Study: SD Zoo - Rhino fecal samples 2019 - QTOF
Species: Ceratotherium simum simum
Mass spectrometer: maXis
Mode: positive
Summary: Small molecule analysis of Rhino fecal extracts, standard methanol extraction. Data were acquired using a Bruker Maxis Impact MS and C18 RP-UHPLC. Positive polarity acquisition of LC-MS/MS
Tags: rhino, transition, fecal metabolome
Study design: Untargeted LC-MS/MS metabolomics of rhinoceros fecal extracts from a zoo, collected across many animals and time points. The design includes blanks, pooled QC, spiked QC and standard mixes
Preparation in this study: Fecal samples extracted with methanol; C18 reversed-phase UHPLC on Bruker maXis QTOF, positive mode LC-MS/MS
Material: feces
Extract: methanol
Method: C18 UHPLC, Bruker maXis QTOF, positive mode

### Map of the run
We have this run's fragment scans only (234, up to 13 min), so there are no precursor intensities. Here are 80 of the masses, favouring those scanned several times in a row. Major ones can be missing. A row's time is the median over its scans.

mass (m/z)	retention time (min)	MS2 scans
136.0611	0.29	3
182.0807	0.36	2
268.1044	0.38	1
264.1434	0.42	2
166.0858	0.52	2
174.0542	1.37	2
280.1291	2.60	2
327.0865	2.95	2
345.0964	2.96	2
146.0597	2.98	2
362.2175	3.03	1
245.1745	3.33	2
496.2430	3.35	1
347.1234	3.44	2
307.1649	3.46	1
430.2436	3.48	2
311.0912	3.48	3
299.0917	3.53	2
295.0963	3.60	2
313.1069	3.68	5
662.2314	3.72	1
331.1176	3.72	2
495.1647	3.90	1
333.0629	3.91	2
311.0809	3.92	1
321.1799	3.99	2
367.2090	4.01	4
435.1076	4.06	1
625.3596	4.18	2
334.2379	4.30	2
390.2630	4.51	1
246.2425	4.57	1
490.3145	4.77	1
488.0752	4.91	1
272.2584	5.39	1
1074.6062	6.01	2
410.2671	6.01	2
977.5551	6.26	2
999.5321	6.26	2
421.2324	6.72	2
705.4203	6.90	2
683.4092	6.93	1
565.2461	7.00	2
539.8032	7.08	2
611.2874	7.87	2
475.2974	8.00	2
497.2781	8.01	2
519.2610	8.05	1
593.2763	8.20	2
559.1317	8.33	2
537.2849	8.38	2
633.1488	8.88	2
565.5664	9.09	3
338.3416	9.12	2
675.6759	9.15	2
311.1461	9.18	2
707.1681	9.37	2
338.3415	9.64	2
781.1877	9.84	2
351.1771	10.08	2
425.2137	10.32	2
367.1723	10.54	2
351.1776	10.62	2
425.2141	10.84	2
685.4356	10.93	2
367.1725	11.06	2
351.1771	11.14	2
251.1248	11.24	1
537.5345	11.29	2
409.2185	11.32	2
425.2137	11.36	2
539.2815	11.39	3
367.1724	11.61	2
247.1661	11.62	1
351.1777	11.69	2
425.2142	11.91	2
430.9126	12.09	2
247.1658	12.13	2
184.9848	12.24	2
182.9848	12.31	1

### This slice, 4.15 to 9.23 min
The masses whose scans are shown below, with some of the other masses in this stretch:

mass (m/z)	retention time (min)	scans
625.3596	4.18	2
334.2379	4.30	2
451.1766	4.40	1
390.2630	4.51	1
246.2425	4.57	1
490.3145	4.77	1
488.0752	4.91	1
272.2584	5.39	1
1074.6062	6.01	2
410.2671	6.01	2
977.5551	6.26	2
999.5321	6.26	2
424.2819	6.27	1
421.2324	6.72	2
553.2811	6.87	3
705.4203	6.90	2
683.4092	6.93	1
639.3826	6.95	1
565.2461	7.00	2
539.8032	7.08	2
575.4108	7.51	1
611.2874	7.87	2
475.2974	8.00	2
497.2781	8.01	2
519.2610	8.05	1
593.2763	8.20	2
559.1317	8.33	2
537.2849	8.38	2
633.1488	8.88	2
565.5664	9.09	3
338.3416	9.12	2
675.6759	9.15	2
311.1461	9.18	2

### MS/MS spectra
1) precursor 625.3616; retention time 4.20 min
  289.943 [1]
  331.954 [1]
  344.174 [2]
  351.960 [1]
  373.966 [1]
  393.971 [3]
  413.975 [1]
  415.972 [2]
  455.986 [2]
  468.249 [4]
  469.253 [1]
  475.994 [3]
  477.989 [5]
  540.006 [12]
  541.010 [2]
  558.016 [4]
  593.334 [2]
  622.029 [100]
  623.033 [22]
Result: The ion is C34H49N4O7+. This scan alone may not settle the call. Much of the strong signal is not assigned to this ion.

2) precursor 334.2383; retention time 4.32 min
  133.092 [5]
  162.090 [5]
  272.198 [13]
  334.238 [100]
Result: Ion formula probably C20H32NO3+.
Peaks:
  334.238 C20H32NO3+ (precursor)
  272.198 C18H26NO+ (loss of C2H6O2)
  162.090 C10H12NO+ (loss of C10H20O2)

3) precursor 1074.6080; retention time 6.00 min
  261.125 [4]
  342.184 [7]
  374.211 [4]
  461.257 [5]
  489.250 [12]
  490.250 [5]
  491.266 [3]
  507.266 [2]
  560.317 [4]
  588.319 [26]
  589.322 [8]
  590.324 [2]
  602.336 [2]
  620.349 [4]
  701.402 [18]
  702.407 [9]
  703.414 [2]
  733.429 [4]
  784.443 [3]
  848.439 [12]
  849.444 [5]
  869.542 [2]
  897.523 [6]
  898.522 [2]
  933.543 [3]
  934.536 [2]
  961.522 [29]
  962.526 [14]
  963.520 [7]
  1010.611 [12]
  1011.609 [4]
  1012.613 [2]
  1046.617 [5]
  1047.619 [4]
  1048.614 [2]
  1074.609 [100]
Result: Tentatively CCC(C)C1N=C(O)C(CC(C)C)N=C(O)C(CC[S+](C)[O-])N=C(O)C(C(C)CC)N=C(O)C(C(C)C)N=C(O)C(Cc2ccccc2)N=C(O)C(Cc2ccccc2)N=C(O)C2CCCN2C(=O)C2CCCN2C1=O or a related isomer (C56H83N9O10S, [M+H]+). Likely class: Carboxylic acids and derivatives. This scan alone may not settle the call.
Structure candidates for C56H83N9O10S [M+H]+, most likely first:
  CCC(C)C1N=C(O)C(CC(C)C)N=C(O)C(CC[S+](C)[O-])N=C(O)C(C(C)CC)N=C(O)C(C(C)C)N=C(O)C(Cc2ccccc2)N=C(O)C(Cc2ccccc2)N=C(O)C2CCCN2C(=O)C2CCCN2C1=O, p=0.35
  Cyclolinopeptide C, CCC(C)C1NC(=O)C(CC[S+](C)[O-])NC(=O)C(C(C)CC)NC(=O)C(C(C)C)NC(=O)C(Cc2ccccc2)NC(=O)C(Cc2ccccc2)NC(=O)C2CCCN2C(=O)C2CCCN2C(=O)C(C(C)CC)NC1=O, p=0.11
  not listed, p=0.54

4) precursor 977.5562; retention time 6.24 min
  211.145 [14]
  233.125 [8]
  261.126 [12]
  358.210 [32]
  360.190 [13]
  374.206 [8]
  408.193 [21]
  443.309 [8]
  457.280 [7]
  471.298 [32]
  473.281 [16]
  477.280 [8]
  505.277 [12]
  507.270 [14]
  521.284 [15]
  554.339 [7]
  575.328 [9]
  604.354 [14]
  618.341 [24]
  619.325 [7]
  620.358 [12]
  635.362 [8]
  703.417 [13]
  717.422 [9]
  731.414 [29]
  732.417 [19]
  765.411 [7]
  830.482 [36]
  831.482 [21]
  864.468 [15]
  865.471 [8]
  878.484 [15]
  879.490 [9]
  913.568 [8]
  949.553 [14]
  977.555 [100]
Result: Tentatively Cyclolinopeptide E, CCC(C)C1NC(=O)C(Cc2ccccc2)NC(=O)C(C(C)CC)NC(=O)C2CCCN2C(=O)C(Cc2ccccc2)NC(=O)C(C(C)C)NC(=O)C(C(C)CC)NC(=O)C(CC[S+](C)[O-])NC1=O or a related isomer (C51H76N8O9S, [M+H]+). Likely class: Carboxylic acids and derivatives. This scan alone may not settle the call.
Peaks:
  977.555 C51H77N8O9S+ (precursor)
  949.553 C50H77N8O8S+ (loss of CO)

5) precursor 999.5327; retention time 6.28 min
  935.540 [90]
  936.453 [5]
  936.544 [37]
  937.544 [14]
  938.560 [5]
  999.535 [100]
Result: Appears at about the same time as scan 4, and the two masses fit one molecule, C51H76N8O9S, as [M+H]+ there and [M+Na]+ here. That would make the ion C51H76N8NaO9S+.
Structure candidates for C51H76N8O9S [M+Na]+, most likely first:
  CCC(C)C1N=C(O)C(Cc2ccccc2)N=C(O)C(CC(C)C)N=C(O)C2CCCN2C(=O)C(Cc2ccccc2)N=C(O)C(C(C)C)N=C(O)C(CC(C)C)N=C(O)C(CC[S+](C)[O-])N=C1O, p=0.43
  Cyclolinopeptide E, CCC(C)C1NC(=O)C(Cc2ccccc2)NC(=O)C(C(C)CC)NC(=O)C2CCCN2C(=O)C(Cc2ccccc2)NC(=O)C(C(C)C)NC(=O)C(C(C)CC)NC(=O)C(CC[S+](C)[O-])NC1=O, p=0.10
  not listed, p=0.47

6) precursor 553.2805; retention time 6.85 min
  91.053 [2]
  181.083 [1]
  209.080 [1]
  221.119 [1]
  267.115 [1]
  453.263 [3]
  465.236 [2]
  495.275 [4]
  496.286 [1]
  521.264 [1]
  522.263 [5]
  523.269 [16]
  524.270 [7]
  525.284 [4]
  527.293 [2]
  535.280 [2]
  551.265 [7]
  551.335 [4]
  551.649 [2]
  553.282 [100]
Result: Precursor loses CO to 525.284, CH2O to 523.269.

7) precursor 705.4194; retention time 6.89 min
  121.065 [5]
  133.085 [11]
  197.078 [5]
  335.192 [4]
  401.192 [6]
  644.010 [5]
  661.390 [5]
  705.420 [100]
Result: Ion formula probably C32H65O16+. This scan alone may not settle the call.
Peaks:
  705.420 C32H65O16+ (precursor)
  661.390 C30H61O15+ (loss of C2H4O)
  197.078 C10H13O4+
  133.085 C6H13O3+
  121.065 C8H9O+

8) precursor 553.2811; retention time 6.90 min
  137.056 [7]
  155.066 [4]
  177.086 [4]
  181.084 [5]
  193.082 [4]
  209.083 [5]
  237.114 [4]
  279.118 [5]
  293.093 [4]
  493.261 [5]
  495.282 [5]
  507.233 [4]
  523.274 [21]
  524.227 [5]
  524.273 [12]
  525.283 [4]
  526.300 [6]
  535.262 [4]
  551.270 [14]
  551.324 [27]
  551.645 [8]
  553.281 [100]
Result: Precursor loses CO to 525.283, C2H6O to 507.233.

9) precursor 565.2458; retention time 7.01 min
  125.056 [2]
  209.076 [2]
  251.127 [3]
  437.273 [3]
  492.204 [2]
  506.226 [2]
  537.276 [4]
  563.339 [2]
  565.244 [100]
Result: Ion formula probably C33H33N4O5+. This scan alone may not settle the call.

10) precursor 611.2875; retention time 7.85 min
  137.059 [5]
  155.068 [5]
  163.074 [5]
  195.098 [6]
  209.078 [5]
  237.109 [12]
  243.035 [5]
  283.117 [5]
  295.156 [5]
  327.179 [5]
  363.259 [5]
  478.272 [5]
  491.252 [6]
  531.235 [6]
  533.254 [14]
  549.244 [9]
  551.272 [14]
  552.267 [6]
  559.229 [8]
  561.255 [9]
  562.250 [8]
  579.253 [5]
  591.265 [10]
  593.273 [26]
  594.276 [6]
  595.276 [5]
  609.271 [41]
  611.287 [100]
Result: Ion formula probably C35H39N4O6+. Likely class: Tetrapyrroles and derivatives.
Peaks:
  611.287 C35H39N4O6+ (precursor)
  593.273 C35H37N4O5+ (loss of H2O)
  579.253 C34H35N4O5+ (loss of CH4O)
  559.229 C34H31N4O4+
  549.244 C33H33N4O4+ (loss of C2H6O2)
  533.254 C33H33N4O3+ (loss of C2H6O3)
  531.235 C33H31N4O3+
  478.272 C33H36NO2+ (loss of C2H3N3O4)
  295.156 C17H19N4O+
  243.035 C7H7N4O6+
  237.109 C13H17O4+
  209.078 C11H13O4+
  195.098 C6H15N2O5+
  163.074 C10H11O2+
  155.068 C8H11O3+
  137.059 C8H9O2+
Structure candidates for C35H38N4O6 [M+H]+, most likely first:
  CCc1c2[nH]c(c1C)C=C1NC(=C3c4[nH]c(c(C)c4C(=O)C3C(=O)OC)C=c3[nH]c(c(C=O)c3CC)=C2)C(CCC(=O)O)C1C, p=0.15
  not listed, p=0.85

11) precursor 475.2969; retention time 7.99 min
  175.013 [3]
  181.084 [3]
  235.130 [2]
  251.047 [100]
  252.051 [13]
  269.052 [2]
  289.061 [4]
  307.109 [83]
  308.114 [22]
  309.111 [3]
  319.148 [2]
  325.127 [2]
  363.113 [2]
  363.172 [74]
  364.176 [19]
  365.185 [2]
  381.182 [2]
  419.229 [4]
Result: C28H44O4P+; most likely C28H43O4P as [M+H]+. No structure assigned. Likely class: Organic phosphoric acids and derivatives.
Peaks:
  363.172 C20H28O4P+ (loss of C8H16)
  307.109 C16H20O4P+ (loss of C12H24)

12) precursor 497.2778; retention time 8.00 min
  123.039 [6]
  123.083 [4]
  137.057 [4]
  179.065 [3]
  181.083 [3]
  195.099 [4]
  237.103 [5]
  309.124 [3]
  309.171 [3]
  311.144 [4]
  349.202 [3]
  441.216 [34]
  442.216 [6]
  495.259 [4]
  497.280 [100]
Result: Comes out with scan 11, and the two masses fit one molecule, C28H43O4P, as [M+H]+ there and [M+Na]+ here. Without that clue: [M+H]+ of C24H40N4O5S; best candidate, uncertain: Cc1c(C)c(S(=O)(=O)NC(N)=NCCCC(N)C(=O)OC(C)(C)C)c(C)c2c1OC(C)(C)CC2. This scan alone may not settle the call.
Peaks:
  497.280 C24H41N4O5S+ (precursor)
  441.216 C20H33N4O5S+ (loss of C4H8)
  309.124 C15H21N2O3S+ (loss of C9H20N2O2)
  237.103 C12H17N2OS+
  179.065 C5H11N2O5+
  123.039 C2H7N2O4+
Structure candidates for C24H40N4O5S [M+H]+, most likely first:
  Cc1c(C)c(S(=O)(=O)NC(N)=NCCCC(N)C(=O)OC(C)(C)C)c(C)c2c1OC(C)(C)CC2, p=0.53
  not listed, p=0.47

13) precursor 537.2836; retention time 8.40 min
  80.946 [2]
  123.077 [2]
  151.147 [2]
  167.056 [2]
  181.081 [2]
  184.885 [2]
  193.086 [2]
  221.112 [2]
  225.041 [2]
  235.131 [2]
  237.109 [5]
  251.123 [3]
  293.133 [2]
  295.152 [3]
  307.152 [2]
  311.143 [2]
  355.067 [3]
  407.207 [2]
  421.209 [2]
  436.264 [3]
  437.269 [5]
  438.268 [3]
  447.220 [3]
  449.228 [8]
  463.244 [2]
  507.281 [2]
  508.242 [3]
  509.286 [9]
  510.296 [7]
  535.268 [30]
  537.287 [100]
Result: Ion formula probably C33H37N4O3+. This scan alone may not settle the call.

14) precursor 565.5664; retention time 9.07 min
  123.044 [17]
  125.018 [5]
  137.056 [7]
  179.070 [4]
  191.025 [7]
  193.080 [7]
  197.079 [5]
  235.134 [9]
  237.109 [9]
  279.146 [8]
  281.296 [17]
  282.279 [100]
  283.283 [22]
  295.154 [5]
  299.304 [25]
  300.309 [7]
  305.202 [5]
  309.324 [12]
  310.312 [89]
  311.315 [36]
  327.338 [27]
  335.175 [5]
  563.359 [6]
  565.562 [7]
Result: Likely N-[2-(hexadecanoylamino)ethyl]octadecanamide, CCCCCCCCCCCCCCCCCC(=O)NCCNC(=O)CCCCCCCCCCCCCCC or a close isomer (C36H72N2O2, [M+H]+).
Peaks:
  565.562 C36H73N2O2+ (precursor)
  309.324 C20H41N2+
  299.304 C18H39N2O+
  282.279 C18H36NO+
  281.296 C18H37N2+
  123.044 C7H7O2+

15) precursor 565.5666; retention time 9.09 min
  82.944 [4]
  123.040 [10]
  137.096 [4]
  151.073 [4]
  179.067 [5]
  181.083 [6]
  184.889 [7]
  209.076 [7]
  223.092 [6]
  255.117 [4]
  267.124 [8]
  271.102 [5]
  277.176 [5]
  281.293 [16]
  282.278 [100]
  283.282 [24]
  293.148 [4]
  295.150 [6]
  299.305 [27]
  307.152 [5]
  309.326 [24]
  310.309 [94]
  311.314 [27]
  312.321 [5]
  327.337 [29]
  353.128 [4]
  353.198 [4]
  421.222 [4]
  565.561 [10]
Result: Likely N-[2-(hexadecanoylamino)ethyl]octadecanamide, CCCCCCCCCCCCCCCCCC(=O)NCCNC(=O)CCCCCCCCCCCCCCC or a close isomer (C36H72N2O2, [M+H]+).
Peaks:
  565.561 C36H73N2O2+ (precursor)
  327.337 C20H43N2O+
  312.321 C20H42NO+
  310.309 C20H40NO+
  309.326 C20H41N2+
  299.305 C18H39N2O+
  282.278 C18H36NO+
  281.293 C18H37N2+
  151.073 C9H11O2+
  137.096 C9H13O+

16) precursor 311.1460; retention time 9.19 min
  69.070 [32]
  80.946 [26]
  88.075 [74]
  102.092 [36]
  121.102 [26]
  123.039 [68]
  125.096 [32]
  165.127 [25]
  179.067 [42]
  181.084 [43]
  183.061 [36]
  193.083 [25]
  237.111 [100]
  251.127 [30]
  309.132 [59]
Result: Ion formula probably C14H24NaO6+. This scan alone may not settle the call.
Peaks:
  251.127 C14H19O4+
  237.111 C13H17O4+
  183.061 C7H12NaO4+ (loss of C7H12O2)
  181.084 C10H13O3+
  179.067 C8H12NaO3+ (loss of C6H12O3)
  165.127 C11H17O+ (loss of C3H7NaO5)
  125.096 C8H13O+ (loss of C6H11NaO5)
  121.102 C9H13+ (loss of C5H11NaO6)
  69.070 C5H9+

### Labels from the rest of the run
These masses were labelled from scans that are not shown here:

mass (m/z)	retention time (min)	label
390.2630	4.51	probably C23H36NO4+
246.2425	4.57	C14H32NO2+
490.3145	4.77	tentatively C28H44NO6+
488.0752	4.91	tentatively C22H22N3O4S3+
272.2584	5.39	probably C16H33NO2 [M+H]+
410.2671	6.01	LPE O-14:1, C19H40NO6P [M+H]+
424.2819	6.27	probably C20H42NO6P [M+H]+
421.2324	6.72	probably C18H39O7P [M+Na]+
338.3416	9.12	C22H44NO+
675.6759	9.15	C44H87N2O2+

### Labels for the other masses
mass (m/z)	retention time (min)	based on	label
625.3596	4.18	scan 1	probably C34H49N4O7+ (the spectrum may be mixed)
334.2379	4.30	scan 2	tentatively C20H32NO3+
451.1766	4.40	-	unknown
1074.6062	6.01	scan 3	tentatively CCC(C)C1N=C(O)C(CC(C)C)N=C(O)C(CC[S+](C)[O-])N=C(O)C(C(C)CC)N=C(O)C(C(C)C)N=C(O)C(Cc2ccccc2)N=C(O)C(Cc2ccccc2)N=C(O)C2CCCN2C(=O)C2CCCN2C1=O or an isomer, C56H83N9O10S [M+H]+
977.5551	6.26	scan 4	tentatively Cyclolinopeptide E or an isomer, C51H76N8O9S [M+H]+
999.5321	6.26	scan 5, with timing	probably [M+Na]+ of the molecule that gives 977.5551 (tentatively Cyclolinopeptide E or an isomer)
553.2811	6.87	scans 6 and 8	unknown
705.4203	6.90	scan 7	tentatively C32H65O16+
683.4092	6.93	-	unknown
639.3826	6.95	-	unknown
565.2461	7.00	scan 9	tentatively C33H33N4O5+
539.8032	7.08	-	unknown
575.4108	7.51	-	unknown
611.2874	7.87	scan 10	tentatively C35H39N4O6+
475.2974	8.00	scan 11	probably C28H43O4P [M+H]+
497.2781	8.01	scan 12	tentatively Cc1c(C)c(S(=O)(=O)NC(N)=NCCCC(N)C(=O)OC(C)(C)C)c(C)c2c1OC(C)(C)CC2, C24H40N4O5S [M+H]+
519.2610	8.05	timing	probably [M+Na]+ of the molecule that gives 497.2781 (C24H40N4O5S)
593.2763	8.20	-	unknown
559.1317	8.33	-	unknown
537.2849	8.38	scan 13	tentatively C33H37N4O3+
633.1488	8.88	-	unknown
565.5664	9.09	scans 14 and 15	likely N-[2-(hexadecanoylamino)ethyl]octadecanamide or an isomer, C36H72N2O2 [M+H]+, usually a lab contaminant
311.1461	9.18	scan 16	tentatively C14H24NaO6+

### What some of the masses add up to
- At 6.26 min, 2 masses probably come from one molecule, tentatively Cyclolinopeptide E or an isomer (C51H76N8O9S): 977.5551 [M+H]+ and 999.5321 [M+Na]+.
- At 8.01 min, 2 masses probably come from one molecule, tentatively Cc1c(C)c(S(=O)(=O)NC(N)=NCCCC(N)C(=O)OC(C)(C)C)c(C)c2c1OC(C)(C)CC2 (C24H40N4O5S): 497.2781 [M+H]+ and 519.2610 [M+Na]+.